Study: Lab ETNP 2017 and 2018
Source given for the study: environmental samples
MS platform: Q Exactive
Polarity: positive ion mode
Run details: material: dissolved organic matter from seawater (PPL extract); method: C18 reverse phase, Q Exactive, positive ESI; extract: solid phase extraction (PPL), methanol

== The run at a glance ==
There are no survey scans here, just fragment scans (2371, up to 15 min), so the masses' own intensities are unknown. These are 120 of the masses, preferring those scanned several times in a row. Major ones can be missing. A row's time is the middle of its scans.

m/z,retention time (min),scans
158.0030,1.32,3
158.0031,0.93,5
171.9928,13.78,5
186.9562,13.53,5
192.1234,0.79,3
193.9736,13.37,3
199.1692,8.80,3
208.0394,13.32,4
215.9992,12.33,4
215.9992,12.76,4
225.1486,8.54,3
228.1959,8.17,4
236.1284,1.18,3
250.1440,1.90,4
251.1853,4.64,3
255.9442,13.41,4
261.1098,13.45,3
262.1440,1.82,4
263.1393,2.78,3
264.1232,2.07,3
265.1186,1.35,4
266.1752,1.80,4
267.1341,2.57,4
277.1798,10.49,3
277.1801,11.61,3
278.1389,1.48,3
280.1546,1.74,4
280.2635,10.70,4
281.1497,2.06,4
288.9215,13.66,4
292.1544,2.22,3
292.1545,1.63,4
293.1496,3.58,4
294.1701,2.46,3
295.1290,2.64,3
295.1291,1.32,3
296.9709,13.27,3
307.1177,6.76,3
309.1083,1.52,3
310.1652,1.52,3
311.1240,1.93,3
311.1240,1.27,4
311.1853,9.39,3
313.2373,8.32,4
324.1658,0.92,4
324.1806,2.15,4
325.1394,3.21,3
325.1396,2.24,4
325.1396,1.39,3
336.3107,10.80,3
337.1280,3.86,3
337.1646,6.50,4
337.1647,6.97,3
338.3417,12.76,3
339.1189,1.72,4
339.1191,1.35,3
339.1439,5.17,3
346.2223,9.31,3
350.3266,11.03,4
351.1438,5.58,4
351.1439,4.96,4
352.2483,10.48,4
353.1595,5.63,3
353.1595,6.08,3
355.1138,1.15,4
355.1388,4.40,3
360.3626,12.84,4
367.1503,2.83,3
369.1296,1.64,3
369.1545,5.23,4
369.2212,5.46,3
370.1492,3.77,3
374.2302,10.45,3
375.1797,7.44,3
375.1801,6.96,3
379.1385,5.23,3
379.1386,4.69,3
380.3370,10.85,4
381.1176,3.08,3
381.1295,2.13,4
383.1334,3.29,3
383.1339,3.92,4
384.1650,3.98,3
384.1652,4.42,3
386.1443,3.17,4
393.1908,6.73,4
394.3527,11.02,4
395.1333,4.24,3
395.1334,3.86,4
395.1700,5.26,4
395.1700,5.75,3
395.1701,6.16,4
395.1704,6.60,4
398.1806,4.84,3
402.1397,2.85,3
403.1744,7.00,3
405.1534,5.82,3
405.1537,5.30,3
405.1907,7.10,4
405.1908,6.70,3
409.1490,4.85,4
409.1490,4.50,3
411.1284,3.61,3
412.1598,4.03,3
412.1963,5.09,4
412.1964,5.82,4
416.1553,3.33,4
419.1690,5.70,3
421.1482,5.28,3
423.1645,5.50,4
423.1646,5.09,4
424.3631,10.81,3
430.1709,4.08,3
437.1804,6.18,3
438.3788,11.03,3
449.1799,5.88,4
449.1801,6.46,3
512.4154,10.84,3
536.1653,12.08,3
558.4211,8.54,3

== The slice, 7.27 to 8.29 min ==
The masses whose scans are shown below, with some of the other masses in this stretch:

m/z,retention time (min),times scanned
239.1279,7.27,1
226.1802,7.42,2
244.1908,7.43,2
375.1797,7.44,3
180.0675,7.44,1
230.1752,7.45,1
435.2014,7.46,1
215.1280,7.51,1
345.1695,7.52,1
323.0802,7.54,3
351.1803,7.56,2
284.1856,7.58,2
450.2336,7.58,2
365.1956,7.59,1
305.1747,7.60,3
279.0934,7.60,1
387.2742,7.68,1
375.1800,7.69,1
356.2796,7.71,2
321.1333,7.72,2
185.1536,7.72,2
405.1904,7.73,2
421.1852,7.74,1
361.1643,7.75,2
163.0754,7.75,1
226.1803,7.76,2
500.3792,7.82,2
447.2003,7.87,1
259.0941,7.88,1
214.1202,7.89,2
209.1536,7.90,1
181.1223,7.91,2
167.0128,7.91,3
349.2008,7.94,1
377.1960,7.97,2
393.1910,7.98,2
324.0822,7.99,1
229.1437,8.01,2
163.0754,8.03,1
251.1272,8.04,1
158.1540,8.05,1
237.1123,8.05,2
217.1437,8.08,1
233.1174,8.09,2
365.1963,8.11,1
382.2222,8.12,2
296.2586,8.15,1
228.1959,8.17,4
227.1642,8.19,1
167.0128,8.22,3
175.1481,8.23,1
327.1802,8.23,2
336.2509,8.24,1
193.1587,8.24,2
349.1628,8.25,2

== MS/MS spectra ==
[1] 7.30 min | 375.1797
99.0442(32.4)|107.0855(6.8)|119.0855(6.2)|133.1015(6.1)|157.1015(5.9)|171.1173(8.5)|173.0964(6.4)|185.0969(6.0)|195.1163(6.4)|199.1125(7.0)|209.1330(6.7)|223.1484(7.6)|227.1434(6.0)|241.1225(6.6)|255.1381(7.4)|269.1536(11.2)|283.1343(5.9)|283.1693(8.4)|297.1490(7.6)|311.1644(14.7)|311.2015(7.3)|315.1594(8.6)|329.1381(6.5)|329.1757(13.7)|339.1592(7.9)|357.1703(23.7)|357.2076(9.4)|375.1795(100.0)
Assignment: Composition C21H27O6+; not identified further.
Annotated peaks:
  375.1795: C21H27O6+ precursor
  357.1703: C21H25O5+ loss of H2O
  339.1592: C21H23O4+ loss of 2 H2O
  329.1757: C20H25O4+ loss of CH2O2
  329.1381: C19H21O5+ loss of C2H6O
  315.1594: C19H23O4+ loss of C2H4O2
  311.1644: C20H23O3+ loss of CH2O2 + H2O
  297.1490: C19H21O3+ loss of C2H6O3
  283.1693: C19H23O2+ loss of C2H4O4
  269.1536: C18H21O2+
  255.1381: C17H19O2+
  241.1225: C16H17O2+
  227.1434: C16H19O+
  223.1484: C17H19+
  209.1330: C16H17+
  199.1125: C14H15O+
  195.1163: C15H15+
  185.0969: C13H13O+
  173.0964: C12H13O+
  171.1173: C13H15+
  157.1015: C12H13+
  133.1015: C10H13+
  119.0855: C9H11+
  107.0855: C8H11+
  99.0442: C5H7O2+

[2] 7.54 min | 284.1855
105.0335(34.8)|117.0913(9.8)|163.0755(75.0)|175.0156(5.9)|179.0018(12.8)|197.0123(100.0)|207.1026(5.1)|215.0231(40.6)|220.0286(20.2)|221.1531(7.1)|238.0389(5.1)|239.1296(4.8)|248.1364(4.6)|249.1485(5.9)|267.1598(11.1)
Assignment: C15H26NO4+; most likely C15H22O4 as [M+NH4]+. No structure assigned. Much of the strong signal is not assigned to this ion.

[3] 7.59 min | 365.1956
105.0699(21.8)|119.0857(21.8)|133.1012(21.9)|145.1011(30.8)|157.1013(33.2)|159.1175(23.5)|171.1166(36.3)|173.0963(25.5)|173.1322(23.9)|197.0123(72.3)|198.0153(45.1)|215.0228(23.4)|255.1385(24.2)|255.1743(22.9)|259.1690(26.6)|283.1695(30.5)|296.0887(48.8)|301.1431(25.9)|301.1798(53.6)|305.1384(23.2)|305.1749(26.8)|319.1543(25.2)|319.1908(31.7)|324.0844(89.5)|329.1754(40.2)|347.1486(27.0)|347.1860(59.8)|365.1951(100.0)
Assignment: C20H29O6+; most likely C20H28O6 as [M+H]+. No structure assigned.
Annotated peaks:
  365.1951: C20H29O6+ precursor
  347.1860: C20H27O5+ loss of H2O
  329.1754: C20H25O4+ loss of 2 H2O
  319.1908: C19H27O4+ loss of CH2O2
  319.1543: C18H23O5+ loss of C2H6O
  305.1749: C18H25O4+ loss of C2H4O2
  305.1384: C17H21O5+ loss of C3H8O
  301.1798: C19H25O3+ loss of CH2O2 + H2O
  301.1431: C18H21O4+
  283.1695: C19H23O2+
  259.1690: C17H23O2+
  255.1743: C18H23O+
  255.1385: C17H19O2+
  198.0153: C8H6O6+•
  173.1322: C13H17+
  173.0963: C12H13O+
  171.1166: C13H15+
  159.1175: C12H15+
  157.1013: C12H13+
  145.1011: C11H13+
  133.1012: C10H13+
  119.0857: C9H11+
  105.0699: C8H9+

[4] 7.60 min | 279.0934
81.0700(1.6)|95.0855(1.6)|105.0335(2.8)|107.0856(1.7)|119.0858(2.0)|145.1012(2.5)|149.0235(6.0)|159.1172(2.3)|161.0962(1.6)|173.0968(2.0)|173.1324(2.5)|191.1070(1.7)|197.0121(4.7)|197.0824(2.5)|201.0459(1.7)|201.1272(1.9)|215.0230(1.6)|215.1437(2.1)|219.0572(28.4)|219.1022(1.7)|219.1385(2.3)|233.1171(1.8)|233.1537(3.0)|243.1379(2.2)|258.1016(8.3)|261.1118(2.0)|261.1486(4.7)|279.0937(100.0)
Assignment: Ion formula probably C18H16OP+. A better scan would help confirm this.

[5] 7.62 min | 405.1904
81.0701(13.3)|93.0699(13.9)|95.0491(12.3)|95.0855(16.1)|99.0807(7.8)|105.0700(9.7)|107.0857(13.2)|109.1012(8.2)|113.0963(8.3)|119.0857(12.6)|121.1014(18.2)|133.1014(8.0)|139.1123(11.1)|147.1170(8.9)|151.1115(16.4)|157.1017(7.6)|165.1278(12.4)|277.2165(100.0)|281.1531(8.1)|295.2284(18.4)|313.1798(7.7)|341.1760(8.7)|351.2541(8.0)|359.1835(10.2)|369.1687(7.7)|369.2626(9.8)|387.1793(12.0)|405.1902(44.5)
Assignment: C22H29O7+; most likely C22H28O7 as [M+H]+. No structure assigned.
Annotated peaks:
  405.1902: C22H29O7+ precursor
  387.1793: C22H27O6+ loss of H2O
  369.1687: C22H25O5+ loss of 2 H2O
  313.1798: C20H25O3+ loss of C2H4O4
  281.1531: C19H21O2+
  165.1278: C11H17O+
  157.1017: C12H13+
  151.1115: C10H15O+
  147.1170: C11H15+
  139.1123: C9H15O+
  133.1014: C10H13+
  121.1014: C9H13+
  119.0857: C9H11+
  113.0963: C7H13O+
  109.1012: C8H13+
  107.0857: C8H11+
  105.0700: C8H9+
  99.0807: C6H11O+
  95.0855: C7H11+
  95.0491: C6H7O+
  93.0699: C7H9+
  81.0701: C6H9+

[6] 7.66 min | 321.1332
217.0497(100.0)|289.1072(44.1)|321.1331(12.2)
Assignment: C17H21O6+; most likely C17H20O6 as [M+H]+. No structure assigned.
Annotated peaks:
  321.1331: C17H21O6+ precursor
  289.1072: C16H17O5+ loss of CH4O
  217.0497: C12H9O4+

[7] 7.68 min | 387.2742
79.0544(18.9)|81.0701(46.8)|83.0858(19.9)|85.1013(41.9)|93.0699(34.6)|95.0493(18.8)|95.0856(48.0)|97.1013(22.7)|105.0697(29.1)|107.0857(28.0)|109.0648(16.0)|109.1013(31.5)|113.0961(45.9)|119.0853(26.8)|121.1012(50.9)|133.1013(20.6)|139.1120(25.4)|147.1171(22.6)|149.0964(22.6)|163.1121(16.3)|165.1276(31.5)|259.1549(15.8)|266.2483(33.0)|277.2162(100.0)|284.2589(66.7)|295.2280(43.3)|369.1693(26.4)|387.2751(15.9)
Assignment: Ion formula probably C21H39O6+.
Annotated peaks:
  387.2751: C21H39O6+ precursor
  277.2162: C18H29O2+
  259.1549: C13H23O5+
  165.1276: C11H17O+
  163.1121: C11H15O+
  149.0964: C10H13O+
  147.1171: C11H15+
  139.1120: C9H15O+
  133.1013: C10H13+
  121.1012: C9H13+
  119.0853: C9H11+
  113.0961: C7H13O+
  109.1013: C8H13+
  109.0648: C7H9O+
  107.0857: C8H11+
  105.0697: C8H9+
  97.1013: C7H13+
  95.0856: C7H11+
  95.0493: C6H7O+
  93.0699: C7H9+
  85.1013: C6H13+
  83.0858: C6H11+
  81.0701: C6H9+
  79.0544: C6H7+

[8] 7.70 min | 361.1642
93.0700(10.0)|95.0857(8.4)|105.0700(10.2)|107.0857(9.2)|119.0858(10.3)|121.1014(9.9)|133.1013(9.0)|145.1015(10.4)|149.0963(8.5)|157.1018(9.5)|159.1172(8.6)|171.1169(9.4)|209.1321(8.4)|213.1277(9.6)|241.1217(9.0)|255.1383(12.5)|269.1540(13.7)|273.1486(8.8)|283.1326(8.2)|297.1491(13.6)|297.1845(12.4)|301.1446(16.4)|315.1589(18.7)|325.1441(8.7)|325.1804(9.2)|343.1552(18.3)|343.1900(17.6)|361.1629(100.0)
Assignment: C20H25O6+; most likely C20H24O6 as [M+H]+. No structure assigned.
Annotated peaks:
  361.1629: C20H25O6+ precursor
  325.1441: C20H21O4+ loss of 2 H2O
  315.1589: C19H23O4+ loss of CH2O2
  297.1491: C19H21O3+ loss of CH2O2 + H2O
  283.1326: C18H19O3+ loss of C2H6O3
  273.1486: C17H21O3+ loss of C3H4O3
  269.1540: C18H21O2+ loss of C2H4O4
  255.1383: C17H19O2+
  241.1217: C16H17O2+
  213.1277: C15H17O+
  209.1321: C16H17+
  171.1169: C13H15+
  159.1172: C12H15+
  157.1018: C12H13+
  149.0963: C10H13O+
  145.1015: C11H13+
  133.1013: C10H13+
  121.1014: C9H13+
  119.0858: C9H11+
  107.0857: C8H11+
  105.0700: C8H9+
  95.0857: C7H11+
  93.0700: C7H9+

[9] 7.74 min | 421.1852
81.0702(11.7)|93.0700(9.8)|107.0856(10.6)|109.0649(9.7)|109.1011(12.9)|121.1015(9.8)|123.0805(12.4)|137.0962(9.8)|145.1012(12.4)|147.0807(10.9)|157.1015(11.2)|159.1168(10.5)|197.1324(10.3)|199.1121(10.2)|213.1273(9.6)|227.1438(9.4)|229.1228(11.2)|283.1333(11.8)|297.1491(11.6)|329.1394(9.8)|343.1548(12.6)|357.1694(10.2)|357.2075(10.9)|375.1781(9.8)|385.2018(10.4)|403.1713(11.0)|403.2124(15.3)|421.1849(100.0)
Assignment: C22H29O8+; most likely C22H28O8 as [M+H]+. No structure assigned. A better scan would help confirm this.
Annotated peaks:
  421.1849: C22H29O8+ precursor
  357.1694: C21H25O5+ loss of CH2O2 + H2O
  343.1548: C20H23O5+ loss of C2H6O3
  329.1394: C19H21O5+ loss of C3H8O3
  297.1491: C19H21O3+
  283.1333: C18H19O3+
  229.1228: C15H17O2+
  227.1438: C16H19O+
  213.1273: C15H17O+
  199.1121: C14H15O+
  197.1324: C15H17+
  159.1168: C12H15+
  157.1015: C12H13+
  147.0807: C10H11O+
  145.1012: C11H13+
  137.0962: C9H13O+
  123.0805: C8H11O+
  121.1015: C9H13+
  109.1011: C8H13+
  109.0649: C7H9O+
  107.0856: C8H11+
  93.0700: C7H9+
  81.0702: C6H9+
Ranked candidates:
  CC(=O)OC1C(=O)OC2CC3C(C)=CC(=O)C(O)C3(C)C3C4OCC23C1C(C)C4O as [M+H]+ (in silico) 0.11
  CC(=O)OC1C(=O)OC2CC3C(C)CC(=O)C(O)C3(C)C3C4(O)OCC23C1C(C)C4O as [M+H-H2O]+ 0.08
  CC(=O)OC1C2CC(O)C3C1(C(=O)OC1CCC(C)(C)C4C(=O)OCC143)C(=O)C2C as [M+H]+ 0.03
  CC(=O)OC1C(C)C2CC(=O)OC3CC4C(C)=CC(=O)C(O)C4(C)C4C1(O)OCC324 as [M+H]+ (in silico) 0.03
  something else 0.75

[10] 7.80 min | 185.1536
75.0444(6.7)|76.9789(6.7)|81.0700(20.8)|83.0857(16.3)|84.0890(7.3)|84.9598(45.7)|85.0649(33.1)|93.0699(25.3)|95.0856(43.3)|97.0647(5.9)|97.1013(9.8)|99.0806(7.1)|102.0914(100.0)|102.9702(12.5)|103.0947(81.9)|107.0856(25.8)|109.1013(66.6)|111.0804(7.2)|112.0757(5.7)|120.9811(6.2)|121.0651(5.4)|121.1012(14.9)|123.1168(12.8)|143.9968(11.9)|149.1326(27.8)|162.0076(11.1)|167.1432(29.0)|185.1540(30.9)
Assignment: C11H21O2+; most likely C11H20O2 as [M+H]+. No structure assigned.
Annotated peaks:
  185.1540: C11H21O2+ precursor
  167.1432: C11H19O+ loss of H2O
  149.1326: C11H17+ loss of 2 H2O
  123.1168: C9H15+ loss of C2H6O2
  121.1012: C9H13+
  111.0804: C7H11O+ loss of C4H10O
  109.1013: C8H13+ loss of C3H8O2
  107.0856: C8H11+
  99.0806: C6H11O+ loss of C5H10O
  97.1013: C7H13+ loss of C4H8O2
  97.0647: C6H9O+ loss of C5H12O
  95.0856: C7H11+ loss of C4H10O2
  93.0699: C7H9+
  85.0649: C5H9O+
  83.0857: C6H11+
  81.0700: C6H9+
  75.0444: C3H7O2+

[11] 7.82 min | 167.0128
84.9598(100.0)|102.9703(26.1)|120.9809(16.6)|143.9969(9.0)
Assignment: Likely inorganic or metal-containing ion.

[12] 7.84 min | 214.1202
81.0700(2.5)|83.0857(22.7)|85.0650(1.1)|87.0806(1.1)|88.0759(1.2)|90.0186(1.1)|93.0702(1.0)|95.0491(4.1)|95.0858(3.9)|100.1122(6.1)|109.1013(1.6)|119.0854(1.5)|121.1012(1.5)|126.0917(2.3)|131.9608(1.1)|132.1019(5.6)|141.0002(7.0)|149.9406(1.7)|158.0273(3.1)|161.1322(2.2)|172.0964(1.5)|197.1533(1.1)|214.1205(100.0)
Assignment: [M+Na]+ of C12H17NO, probably DEET, CCN(CC)C(=O)c1cccc(C)c1. Likely class: Benzene and substituted derivatives. This ion alone may not settle the call.
Annotated peaks:
  214.1205: C12H17NNaO+ precursor
  161.1322: C12H17+ loss of NNaO
  126.0917: C7H12NO+ loss of C5H5Na
  121.1012: C9H13+ loss of C3H4NNaO
  119.0854: C9H11+ loss of C3H6NNaO
  109.1013: C8H13+
  100.1122: C6H14N+
  95.0858: C7H11+
  95.0491: C6H7O+
  93.0702: C7H9+ (*c1cccc(C)c1)
  88.0759: C4H10NO+
  87.0806: C5H11O+
  85.0650: C5H9O+
  83.0857: C6H11+
  81.0700: C6H9+

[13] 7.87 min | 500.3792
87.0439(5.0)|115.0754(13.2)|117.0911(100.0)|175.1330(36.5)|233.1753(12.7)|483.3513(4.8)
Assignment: [M+NH4]+ of C24H50O9, probably PPG (8), CC(O)COC(C)COC(C)COC(C)COC(C)COC(C)COC(C)COC(C)CO. Likely class: Organooxygen compounds.
Annotated peaks:
  233.1753: C12H25O4+
  175.1330: C9H19O3+
  117.0911: C6H13O2+
  115.0754: C6H11O2+
  87.0439: C4H7O2+
Ranked candidates for C24H50O9 [M+NH4]+:
  PPG (8), CC(O)COC(C)COC(C)COC(C)COC(C)COC(C)COC(C)COC(C)CO 0.76
  OCCCOCCCOCCCOCCCOCCCOCCCOCCCOCCCO 0.05
  CC(O)COC(C)COC(C)COC(C)COCC(C)OCC(C)OCC(C)OCC(C)O 0.04
  something else 0.15

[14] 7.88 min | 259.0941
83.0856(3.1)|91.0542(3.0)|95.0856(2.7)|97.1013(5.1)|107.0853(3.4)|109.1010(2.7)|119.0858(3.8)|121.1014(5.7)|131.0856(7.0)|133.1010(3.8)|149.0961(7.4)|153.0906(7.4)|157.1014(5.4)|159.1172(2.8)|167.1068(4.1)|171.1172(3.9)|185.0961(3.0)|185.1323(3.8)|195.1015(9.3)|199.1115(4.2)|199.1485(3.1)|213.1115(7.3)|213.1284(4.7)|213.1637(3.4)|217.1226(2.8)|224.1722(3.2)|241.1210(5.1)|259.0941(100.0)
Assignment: C13H16NaO4+; most likely C13H16O4 as [M+Na]+. No structure assigned. Likely class: Benzene and substituted derivatives. This ion alone may not settle the call.
Annotated peaks:
  259.0941: C13H16NaO4+ precursor
  195.1015: C11H15O3+ loss of C2HNaO
  185.0961: C13H13O+
  167.1068: C10H15O2+ loss of C3HNaO2
  157.1014: C12H13+
  153.0906: C9H13O2+
  149.0961: C10H13O+
  133.1010: C10H13+
  131.0856: C10H11+
  121.1014: C9H13+
  119.0858: C9H11+
  109.1010: C8H13+
  107.0853: C8H11+
  97.1013: C7H13+
  95.0856: C7H11+
  91.0542: C7H7+
  83.0856: C6H11+

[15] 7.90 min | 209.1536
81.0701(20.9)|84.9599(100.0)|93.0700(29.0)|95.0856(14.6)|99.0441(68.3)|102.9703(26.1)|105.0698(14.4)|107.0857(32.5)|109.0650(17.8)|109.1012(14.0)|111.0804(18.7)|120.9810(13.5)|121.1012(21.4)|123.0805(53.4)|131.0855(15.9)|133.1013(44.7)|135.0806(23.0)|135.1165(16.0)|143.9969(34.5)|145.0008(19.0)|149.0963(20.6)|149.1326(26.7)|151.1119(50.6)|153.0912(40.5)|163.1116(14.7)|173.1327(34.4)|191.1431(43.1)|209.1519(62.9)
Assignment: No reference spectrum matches. Formula: undetermined. Precursor loses H2O to 191.1431, 2 H2O to 173.1327, C4H8 to 153.0912, C2H4O2 to 149.1326. By mass alone: 163.1116 C11H15O+, 153.0912 C9H13O2+, 151.1119 C10H15O+, 149.1326 C11H17+, 149.0963 C10H13O+, 135.1165 C10H15+, 135.0806 C9H11O+, 133.1013 C10H13+, 123.0805 C8H11O+, 121.1012 C9H13+, 111.0804 C7H11O+, 109.1012 C8H13+, 109.0650 C7H9O+, 107.0857 C8H11+, 105.0698 C8H9+, 99.0441 C5H7O2+, 95.0856 C7H11+, 93.0700 C7H9+, 81.0701 C6H9+.

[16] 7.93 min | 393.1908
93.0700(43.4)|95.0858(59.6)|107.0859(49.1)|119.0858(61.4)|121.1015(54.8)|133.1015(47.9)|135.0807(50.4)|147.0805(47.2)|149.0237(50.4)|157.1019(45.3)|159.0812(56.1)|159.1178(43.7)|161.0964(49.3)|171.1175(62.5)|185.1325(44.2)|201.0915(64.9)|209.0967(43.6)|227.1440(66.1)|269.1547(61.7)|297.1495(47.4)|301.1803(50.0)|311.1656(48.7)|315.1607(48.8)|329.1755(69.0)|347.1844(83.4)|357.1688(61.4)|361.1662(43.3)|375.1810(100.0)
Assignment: C21H29O7+; most likely C21H28O7 as [M+H]+. No structure assigned. A better scan would help confirm this.
Annotated peaks:
  375.1810: C21H27O6+ loss of H2O
  357.1688: C21H25O5+ loss of 2 H2O
  347.1844: C20H27O5+ loss of CH2O2
  329.1755: C20H25O4+ loss of CH2O2 + H2O
  301.1803: C19H25O3+ loss of C2H4O4
  297.1495: C19H21O3+
  227.1440: C16H19O+
  209.0967: C15H13O+
  201.0915: C13H13O2+
  185.1325: C14H17+
  171.1175: C13H15+
  161.0964: C11H13O+
  159.1178: C12H15+
  159.0812: C11H11O+
  157.1019: C12H13+
  149.0237: C8H5O3+
  147.0805: C10H11O+
  135.0807: C9H11O+
  133.1015: C10H13+
  121.1015: C9H13+
  119.0858: C9H11+
  107.0859: C8H11+
  95.0858: C7H11+
  93.0700: C7H9+

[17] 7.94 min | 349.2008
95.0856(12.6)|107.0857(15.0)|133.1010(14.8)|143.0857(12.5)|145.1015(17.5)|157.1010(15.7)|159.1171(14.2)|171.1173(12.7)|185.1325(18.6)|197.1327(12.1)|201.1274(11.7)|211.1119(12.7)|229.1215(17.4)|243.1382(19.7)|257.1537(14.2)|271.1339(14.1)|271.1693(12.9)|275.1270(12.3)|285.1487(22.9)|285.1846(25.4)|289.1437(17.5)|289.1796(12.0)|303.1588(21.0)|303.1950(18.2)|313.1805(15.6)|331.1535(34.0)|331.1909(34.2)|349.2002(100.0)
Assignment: C20H29O5+; most likely C20H28O5 as [M+H]+. No structure assigned.
Annotated peaks:
  349.2002: C20H29O5+ precursor
  331.1909: C20H27O4+ loss of H2O
  313.1805: C20H25O3+ loss of 2 H2O
  303.1950: C19H27O3+ loss of CH2O2
  303.1588: C18H23O4+ loss of C2H6O
  289.1796: C18H25O3+ loss of C2H4O2
  289.1437: C17H21O4+ loss of C3H8O
  285.1846: C19H25O2+ loss of CH2O2 + H2O
  285.1487: C18H21O3+
  275.1270: C16H19O4+ loss of C4H10O
  271.1693: C18H23O2+ loss of C2H6O3
  271.1339: C17H19O3+
  257.1537: C17H21O2+ loss of C3H8O3
  243.1382: C16H19O2+
  229.1215: C15H17O2+
  201.1274: C14H17O+
  197.1327: C15H17+
  185.1325: C14H17+
  171.1173: C13H15+
  159.1171: C12H15+
  157.1010: C12H13+
  145.1015: C11H13+
  143.0857: C11H11+
  133.1010: C10H13+
  107.0857: C8H11+
  95.0856: C7H11+

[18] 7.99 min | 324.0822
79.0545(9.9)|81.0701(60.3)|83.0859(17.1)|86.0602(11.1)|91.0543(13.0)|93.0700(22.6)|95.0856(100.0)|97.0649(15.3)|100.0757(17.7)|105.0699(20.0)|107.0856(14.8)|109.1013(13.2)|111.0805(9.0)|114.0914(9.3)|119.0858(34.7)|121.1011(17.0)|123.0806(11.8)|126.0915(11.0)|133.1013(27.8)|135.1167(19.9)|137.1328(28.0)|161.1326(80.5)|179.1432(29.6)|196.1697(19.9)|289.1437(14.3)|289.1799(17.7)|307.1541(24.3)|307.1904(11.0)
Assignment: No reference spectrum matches. Tentative formulas, best first: C16H19ClNO2S+, score 0.72. Top candidate: [M+H]+ of C16H18ClNO2S. If C16H19ClNO2S+: fragment formulas: 161.1326 C12H17+, 137.1328 C10H17+, 135.1167 C10H15+, 133.1013 C10H13+, 126.0915 C7H12NO+, 123.0806 C8H11O+, 121.1011 C9H13+, 119.0858 C9H11+, 114.0914 C6H12NO+, 111.0805 C7H11O+, 109.1013 C8H13+, 107.0856 C8H11+, 105.0699 C8H9+, 100.0757 C5H10NO+, 97.0649 C6H9O+, 95.0856 C7H11+, 93.0700 C7H9+, 91.0543 C7H7+, 86.0602 C4H8NO+, 83.0859 C6H11+, 81.0701 C6H9+, 79.0545 C6H7+.

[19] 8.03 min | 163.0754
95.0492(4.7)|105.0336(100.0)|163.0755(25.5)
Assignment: Composition C10H11O2+; not identified further. A better scan would help confirm this.
Annotated peaks:
  163.0755: C10H11O2+ precursor
  105.0336: C7H5O+ loss of C3H6O
  95.0492: C6H7O+ loss of C4H4O

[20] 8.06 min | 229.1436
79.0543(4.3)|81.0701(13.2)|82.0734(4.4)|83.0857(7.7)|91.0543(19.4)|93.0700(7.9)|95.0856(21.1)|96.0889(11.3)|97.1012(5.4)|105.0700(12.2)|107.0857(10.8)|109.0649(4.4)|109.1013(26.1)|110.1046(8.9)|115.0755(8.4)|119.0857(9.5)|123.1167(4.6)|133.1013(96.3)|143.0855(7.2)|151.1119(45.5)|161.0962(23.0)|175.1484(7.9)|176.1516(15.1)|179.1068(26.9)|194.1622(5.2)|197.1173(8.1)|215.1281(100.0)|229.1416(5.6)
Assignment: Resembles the [M+H]+ spectrum of 10-Methoxy-10-oxodecanoic acid (COC(=O)CCCCCCCCC(=O)O, m/z 217.1434); the precursor differs by +C. So [M+H]+ of C12H20O4. The scaffold is a hypothesis.
Annotated peaks:
  229.1416: C12H21O4+ precursor
  215.1281: C11H19O4+ loss of CH2
  197.1173: C11H17O3+ loss of CH4O
  179.1068: C11H15O2+
  161.0962: C11H13O+
  151.1119: C10H15O+ loss of C2H6O3
  143.0855: C11H11+
  133.1013: C10H13+
  123.1167: C9H15+
  119.0857: C9H11+
  115.0755: C6H11O2+
  109.1013: C8H13+
  109.0649: C7H9O+
  107.0857: C8H11+
  105.0700: C8H9+
  97.1012: C7H13+
  95.0856: C7H11+
  93.0700: C7H9+
  91.0543: C7H7+
  83.0857: C6H11+
  81.0701: C6H9+
  79.0543: C6H7+

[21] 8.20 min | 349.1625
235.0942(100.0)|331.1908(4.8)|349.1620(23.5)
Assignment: Ion formula probably C17H26NaO6+.
Annotated peaks:
  349.1620: C17H26NaO6+ precursor
  235.0942: C11H16NaO4+

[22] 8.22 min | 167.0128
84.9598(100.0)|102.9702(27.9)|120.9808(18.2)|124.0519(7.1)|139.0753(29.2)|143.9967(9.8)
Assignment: Likely inorganic or metal-containing ion. A better scan would help confirm this.

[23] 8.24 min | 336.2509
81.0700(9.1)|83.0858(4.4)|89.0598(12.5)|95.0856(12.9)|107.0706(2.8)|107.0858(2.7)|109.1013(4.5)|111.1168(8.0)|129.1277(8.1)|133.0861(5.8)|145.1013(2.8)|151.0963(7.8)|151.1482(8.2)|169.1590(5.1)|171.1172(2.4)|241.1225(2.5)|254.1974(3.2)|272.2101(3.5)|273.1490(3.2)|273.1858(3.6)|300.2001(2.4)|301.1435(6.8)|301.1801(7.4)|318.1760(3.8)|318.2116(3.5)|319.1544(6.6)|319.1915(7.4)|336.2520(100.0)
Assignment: Composition C18H35NNaO3+; not identified further. This ion alone may not settle the call.
Annotated peaks:
  336.2520: C18H35NNaO3+ precursor
  171.1172: C13H15+
  169.1590: C11H21O+
  151.1482: C11H19+
  145.1013: C11H13+
  129.1277: C8H17O+
  111.1168: C8H15+
  109.1013: C8H13+
  107.0858: C8H11+
  107.0706: C4H11O3+
  95.0856: C7H11+
  83.0858: C6H11+
  81.0700: C6H9+

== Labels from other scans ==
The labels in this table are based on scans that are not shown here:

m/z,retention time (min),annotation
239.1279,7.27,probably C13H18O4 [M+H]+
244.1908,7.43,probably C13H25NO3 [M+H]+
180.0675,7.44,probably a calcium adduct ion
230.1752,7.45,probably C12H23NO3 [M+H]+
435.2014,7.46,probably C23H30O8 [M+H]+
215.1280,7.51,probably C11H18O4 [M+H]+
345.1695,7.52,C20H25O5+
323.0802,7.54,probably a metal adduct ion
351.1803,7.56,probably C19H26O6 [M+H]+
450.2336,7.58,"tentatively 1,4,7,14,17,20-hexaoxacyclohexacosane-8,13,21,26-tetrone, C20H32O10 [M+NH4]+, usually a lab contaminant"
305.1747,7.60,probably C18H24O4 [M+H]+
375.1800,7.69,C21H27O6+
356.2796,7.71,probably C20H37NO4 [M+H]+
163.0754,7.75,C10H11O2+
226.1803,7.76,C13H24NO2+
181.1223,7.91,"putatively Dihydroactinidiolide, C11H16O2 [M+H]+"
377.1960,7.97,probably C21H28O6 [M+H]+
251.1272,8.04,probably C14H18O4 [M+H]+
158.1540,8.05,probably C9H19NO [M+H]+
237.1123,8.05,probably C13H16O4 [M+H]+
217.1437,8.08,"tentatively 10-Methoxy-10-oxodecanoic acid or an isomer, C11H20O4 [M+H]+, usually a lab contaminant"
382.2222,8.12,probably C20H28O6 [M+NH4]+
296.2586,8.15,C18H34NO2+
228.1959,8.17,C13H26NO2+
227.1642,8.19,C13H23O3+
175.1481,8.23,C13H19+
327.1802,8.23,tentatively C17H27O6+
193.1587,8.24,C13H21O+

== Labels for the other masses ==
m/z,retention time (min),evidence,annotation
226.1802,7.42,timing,probably [M+H-H2O]+ of the molecule that gives 244.1908 (C13H25NO3)
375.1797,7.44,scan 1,C21H27O6+
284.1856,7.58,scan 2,probably C15H22O4 [M+NH4]+ (the spectrum may be mixed)
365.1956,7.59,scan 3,probably C20H28O6 [M+H]+
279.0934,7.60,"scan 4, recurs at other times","tentatively C18H16OP+ (perhaps background, or a peak's tail)"
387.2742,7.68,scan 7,tentatively C21H39O6+
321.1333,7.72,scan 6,probably C17H20O6 [M+H]+
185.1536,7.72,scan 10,probably C11H20O2 [M+H]+
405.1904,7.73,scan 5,probably C22H28O7 [M+H]+
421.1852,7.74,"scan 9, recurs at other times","probably C22H28O8 [M+H]+ (perhaps background, or a peak's tail)"
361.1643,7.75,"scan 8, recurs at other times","probably C20H24O6 [M+H]+ (perhaps background, or a peak's tail)"
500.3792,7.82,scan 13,"likely PPG (8), C24H50O9 [M+NH4]+, usually a lab contaminant"
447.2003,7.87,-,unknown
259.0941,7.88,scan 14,probably C13H16O4 [M+Na]+
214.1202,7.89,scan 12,"likely DEET, C12H17NO [M+Na]+"
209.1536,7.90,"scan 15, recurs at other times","unknown (perhaps background, or a peak's tail)"
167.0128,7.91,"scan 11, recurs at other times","probably an inorganic or metal-containing ion (perhaps background, or a peak's tail)"
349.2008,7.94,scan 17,probably C20H28O5 [M+H]+
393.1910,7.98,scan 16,probably C21H28O7 [M+H]+
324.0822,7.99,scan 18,unknown
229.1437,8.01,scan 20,probably C12H20O4 [M+H]+
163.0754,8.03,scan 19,probably C10H11O2+
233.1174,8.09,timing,probably [M+H-H2O]+ of the molecule that gives 251.1272 (C14H18O4)
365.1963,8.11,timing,probably [M+H]+ of the molecule that gives 382.2222 (C20H28O6)
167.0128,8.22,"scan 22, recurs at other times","probably an inorganic or metal-containing ion (perhaps background, or a peak's tail)"
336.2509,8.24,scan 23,probably C18H35NNaO3+
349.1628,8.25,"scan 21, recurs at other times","tentatively C17H26NaO6+ (perhaps background, or a peak's tail)"

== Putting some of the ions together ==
- At 7.43 min, 2 masses probably come from one molecule, C13H25NO3: 244.1908 [M+H]+ and 226.1802 [M+H-H2O]+.
- At 8.04 min, 2 masses probably come from one molecule, C14H18O4: 251.1272 [M+H]+ and 233.1174 [M+H-H2O]+.
- At 8.12 min, 2 masses probably come from one molecule, C20H28O6: 382.2222 [M+NH4]+ and 365.1963 [M+H]+.